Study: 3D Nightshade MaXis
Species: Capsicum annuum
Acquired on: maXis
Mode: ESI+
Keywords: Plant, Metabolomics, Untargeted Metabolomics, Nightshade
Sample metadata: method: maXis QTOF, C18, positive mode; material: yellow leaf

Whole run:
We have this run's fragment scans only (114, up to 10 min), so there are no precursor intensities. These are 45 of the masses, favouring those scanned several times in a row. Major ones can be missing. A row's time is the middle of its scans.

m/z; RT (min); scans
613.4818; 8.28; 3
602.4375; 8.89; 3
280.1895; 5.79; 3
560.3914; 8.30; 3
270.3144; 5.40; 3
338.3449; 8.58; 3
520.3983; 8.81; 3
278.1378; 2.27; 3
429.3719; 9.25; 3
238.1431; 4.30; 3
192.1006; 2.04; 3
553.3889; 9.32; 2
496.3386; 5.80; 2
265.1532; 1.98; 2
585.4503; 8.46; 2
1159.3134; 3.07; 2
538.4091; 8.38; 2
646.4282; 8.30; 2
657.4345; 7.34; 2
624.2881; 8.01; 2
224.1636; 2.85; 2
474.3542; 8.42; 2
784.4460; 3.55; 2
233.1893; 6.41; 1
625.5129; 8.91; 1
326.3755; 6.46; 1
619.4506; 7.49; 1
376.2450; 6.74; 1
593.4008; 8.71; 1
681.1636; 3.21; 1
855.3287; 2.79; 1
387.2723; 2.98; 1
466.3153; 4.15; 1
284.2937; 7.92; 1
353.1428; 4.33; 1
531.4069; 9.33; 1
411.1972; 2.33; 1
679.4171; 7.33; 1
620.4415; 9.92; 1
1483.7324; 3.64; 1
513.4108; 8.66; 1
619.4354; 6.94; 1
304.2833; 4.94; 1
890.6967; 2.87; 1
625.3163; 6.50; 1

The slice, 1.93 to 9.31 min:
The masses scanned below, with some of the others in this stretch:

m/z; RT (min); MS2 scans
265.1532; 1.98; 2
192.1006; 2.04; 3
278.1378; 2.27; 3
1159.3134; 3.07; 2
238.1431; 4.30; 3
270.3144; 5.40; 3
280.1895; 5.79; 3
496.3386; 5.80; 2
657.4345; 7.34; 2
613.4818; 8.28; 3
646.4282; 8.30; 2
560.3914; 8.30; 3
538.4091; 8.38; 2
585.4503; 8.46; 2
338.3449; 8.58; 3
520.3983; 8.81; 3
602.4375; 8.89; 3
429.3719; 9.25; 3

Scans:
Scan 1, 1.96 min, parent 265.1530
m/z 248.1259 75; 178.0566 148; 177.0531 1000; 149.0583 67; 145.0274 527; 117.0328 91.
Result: Neutral formula C14H20N2O3 ([M+H]+); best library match Feruloylputrescine, SMILES COc1cc(C=CC(=O)NCCCCN)ccc1O. Class: Phenylpropanoids and polyketides > Cinnamic acids and derivatives.
Assigned peaks:
- 248.1259 C14H18NO3+ (NH3 lost)
- 177.0531 C10H9O3+ feruloyl acylium
- 149.0583 C9H9O2+ (C5H12N2O lost)
- 145.0274 C9H5O2+
- 117.0328 C8H5O+ (C6H16N2O2 lost)

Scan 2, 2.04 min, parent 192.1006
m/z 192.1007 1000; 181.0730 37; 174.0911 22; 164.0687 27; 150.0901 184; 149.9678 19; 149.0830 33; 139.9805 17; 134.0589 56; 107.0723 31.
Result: The ion is C11H14NO2+.
Assigned peaks:
- 192.1007 C11H14NO2+ (precursor)
- 174.0911 C11H12NO+ (H2O lost)
- 150.0901 C9H12NO+ (C2H2O lost)
- 134.0589 C8H8NO+ (C3H6O lost)

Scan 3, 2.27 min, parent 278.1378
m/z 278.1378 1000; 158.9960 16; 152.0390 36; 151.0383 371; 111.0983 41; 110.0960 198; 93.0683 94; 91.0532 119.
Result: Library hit: Convolidine; C15H19NO4; [M+H]+; COc1cc(C(=O)OC2CC3CCC(C2)N3)ccc1O. (Benzenoids / Benzene and substituted derivatives).
Assigned peaks:
- 278.1378 C15H20NO4+ (precursor)
- 151.0383 C8H7O3+ (C7H13NO lost)
- 110.0960 C7H12N+ (C8H8O4 lost)
- 91.0532 C7H7+ (C8H13NO4 lost)

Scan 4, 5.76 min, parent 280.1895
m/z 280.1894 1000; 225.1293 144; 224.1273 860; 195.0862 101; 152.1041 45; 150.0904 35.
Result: Likely formula C16H25NO3 ([M+H]+, ion C16H26NO3+).
Assigned peaks:
- 280.1894 C16H26NO3+ (precursor)
- 224.1273 C12H18NO3+ (C4H8 lost)
- 150.0904 C9H12NO+ (C7H14O2 lost)

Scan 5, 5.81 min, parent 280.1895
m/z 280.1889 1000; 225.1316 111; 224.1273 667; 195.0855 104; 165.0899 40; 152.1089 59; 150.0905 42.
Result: Likely formula C16H25NO3 ([M+H]+, ion C16H26NO3+).
Assigned peaks:
- 280.1889 C16H26NO3+ (precursor)
- 224.1273 C12H18NO3+ (C4H8 lost)
- 165.0899 C10H13O2+ (C6H13NO lost)
- 150.0905 C9H12NO+ (C7H14O2 lost)

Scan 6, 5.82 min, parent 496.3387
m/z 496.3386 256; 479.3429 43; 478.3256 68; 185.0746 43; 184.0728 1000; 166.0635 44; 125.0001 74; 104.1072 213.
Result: lysophosphatidylcholine; LPC 16:0; C24H50NO7P; [M+H]+.
Assigned peaks:
- 496.3386 C24H51NO7P+ (precursor)
- 478.3256 C24H49NO6P+ (H2O lost)
- 184.0728 C5H15NO4P+
- 166.0635 C5H13NO3P+
- 125.0001 C2H6O4P+
- 104.1072 C5H14NO+

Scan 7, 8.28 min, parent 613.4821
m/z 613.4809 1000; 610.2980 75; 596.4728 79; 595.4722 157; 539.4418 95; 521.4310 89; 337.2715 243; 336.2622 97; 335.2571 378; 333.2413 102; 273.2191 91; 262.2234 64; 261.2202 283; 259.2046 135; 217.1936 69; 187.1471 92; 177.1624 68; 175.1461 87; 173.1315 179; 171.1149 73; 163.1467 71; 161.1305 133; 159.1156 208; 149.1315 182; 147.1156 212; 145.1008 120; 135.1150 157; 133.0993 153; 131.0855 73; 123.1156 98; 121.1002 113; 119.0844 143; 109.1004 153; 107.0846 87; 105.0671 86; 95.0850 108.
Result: Likely formula C39H64O5 ([M+H]+, ion C39H65O5+). Class: Glycerolipids.
Assigned peaks:
- 613.4809 C39H65O5+ (precursor)
- 595.4722 C39H63O4+ (H2O lost)
- 539.4418 C36H59O3+ (C3H6O2 lost)
- 521.4310 C36H57O2+ (C3H8O3 lost)
- 337.2715 C21H37O3+
- 335.2571 C21H35O3+
- 333.2413 C21H33O3+
- 273.2191 C19H29O+
- 261.2202 C18H29O+
- 259.2046 C18H27O+
- 217.1936 C16H25+
- 187.1471 C14H19+
- 177.1624 C13H21+
- 173.1315 C13H17+
- 159.1156 C12H15+
- 149.1315 C11H17+
- 147.1156 C11H15+
- 145.1008 C11H13+
- 131.0855 C10H11+
- 123.1156 C9H15+
- 121.1002 C9H13+
- 119.0844 C9H11+
- 109.1004 C8H13+
- 107.0846 C8H11+
- 95.0850 C7H11+

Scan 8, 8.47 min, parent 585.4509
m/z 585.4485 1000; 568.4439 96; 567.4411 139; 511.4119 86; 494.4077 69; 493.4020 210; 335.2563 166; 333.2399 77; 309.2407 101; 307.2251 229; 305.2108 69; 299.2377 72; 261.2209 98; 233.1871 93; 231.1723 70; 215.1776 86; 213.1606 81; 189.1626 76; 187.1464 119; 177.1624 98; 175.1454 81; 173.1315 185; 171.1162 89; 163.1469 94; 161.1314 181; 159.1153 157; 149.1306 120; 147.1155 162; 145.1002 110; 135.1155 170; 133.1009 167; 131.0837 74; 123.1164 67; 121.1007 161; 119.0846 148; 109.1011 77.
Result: Best ion formula, uncertain: C37H61O5+.
Assigned peaks:
- 585.4485 C37H61O5+ (precursor)
- 567.4411 C37H59O4+ (H2O lost)
- 511.4119 C34H55O3+ (C3H6O2 lost)
- 493.4020 C34H53O2+ (C3H8O3 lost)
- 335.2563 C21H35O3+
- 333.2399 C21H33O3+
- 309.2407 C19H33O3+
- 307.2251 C19H31O3+
- 305.2108 C19H29O3+
- 299.2377 C21H31O+
- 261.2209 C18H29O+
- 231.1723 C16H23O+
- 215.1776 C16H23+
- 189.1626 C14H21+
- 177.1624 C13H21+
- 173.1315 C13H17+
- 171.1162 C13H15+
- 163.1469 C12H19+
- 161.1314 C12H17+
- 147.1155 C11H15+
- 145.1002 C11H13+
- 135.1155 C10H15+
- 133.1009 C10H13+
- 123.1164 C9H15+
- 121.1007 C9H13+
- 119.0846 C9H11+
- 109.1011 C8H13+

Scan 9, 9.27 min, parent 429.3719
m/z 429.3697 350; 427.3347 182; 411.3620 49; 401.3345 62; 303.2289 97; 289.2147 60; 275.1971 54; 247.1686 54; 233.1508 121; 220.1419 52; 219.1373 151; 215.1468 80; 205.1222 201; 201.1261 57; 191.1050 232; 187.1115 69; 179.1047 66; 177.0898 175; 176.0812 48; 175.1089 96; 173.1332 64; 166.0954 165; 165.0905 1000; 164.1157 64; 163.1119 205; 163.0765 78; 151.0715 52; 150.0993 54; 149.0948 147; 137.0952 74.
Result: The ion is C29H49O2+. Class: Prenol lipids.
Assigned peaks:
- 429.3697 C29H49O2+ (precursor)
- 411.3620 C29H47O+ (H2O lost)
- 289.2147 C19H29O2+ (C10H20 lost)
- 247.1686 C16H23O2+ (C13H26 lost)
- 219.1373 C14H19O2+
- 205.1222 C13H17O2+
- 201.1261 C14H17O+
- 191.1050 C12H15O2+
- 187.1115 C13H15O+
- 177.0898 C11H13O2+
- 173.1332 C13H17+
- 165.0905 C10H13O2+
- 163.1119 C11H15O+
- 163.0765 C10H11O2+
- 149.0948 C10H13O+
- 137.0952 C9H13O+

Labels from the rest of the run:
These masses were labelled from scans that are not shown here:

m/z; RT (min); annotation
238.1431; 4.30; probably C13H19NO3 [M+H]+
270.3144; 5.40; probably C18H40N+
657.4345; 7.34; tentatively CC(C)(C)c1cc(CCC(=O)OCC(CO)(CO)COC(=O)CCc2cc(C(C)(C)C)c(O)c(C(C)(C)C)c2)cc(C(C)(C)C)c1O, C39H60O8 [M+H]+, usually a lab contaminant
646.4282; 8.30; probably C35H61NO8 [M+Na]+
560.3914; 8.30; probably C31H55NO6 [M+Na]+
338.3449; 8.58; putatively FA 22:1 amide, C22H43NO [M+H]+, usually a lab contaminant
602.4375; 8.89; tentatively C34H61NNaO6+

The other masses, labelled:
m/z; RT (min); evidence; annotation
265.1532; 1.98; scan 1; putatively Feruloylputrescine, C14H20N2O3 [M+H]+
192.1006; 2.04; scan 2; C11H14NO2+
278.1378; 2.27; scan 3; putatively Convolidine, C15H19NO4 [M+H]+
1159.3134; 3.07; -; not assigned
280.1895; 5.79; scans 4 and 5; probably C16H25NO3 [M+H]+
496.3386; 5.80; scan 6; LPC 16:0, C24H50NO7P [M+H]+
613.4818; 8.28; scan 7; probably C39H64O5 [M+H]+
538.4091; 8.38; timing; probably [M+H]+ of the molecule that gives 560.3914 (C31H55NO6)
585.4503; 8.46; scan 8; tentatively C37H61O5+
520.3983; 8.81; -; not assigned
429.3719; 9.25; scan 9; C29H49O2+

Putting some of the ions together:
- At 8.30 min, 2 masses probably come from one molecule, C31H55NO6: 560.3914 [M+Na]+ and 538.4091 [M+H]+.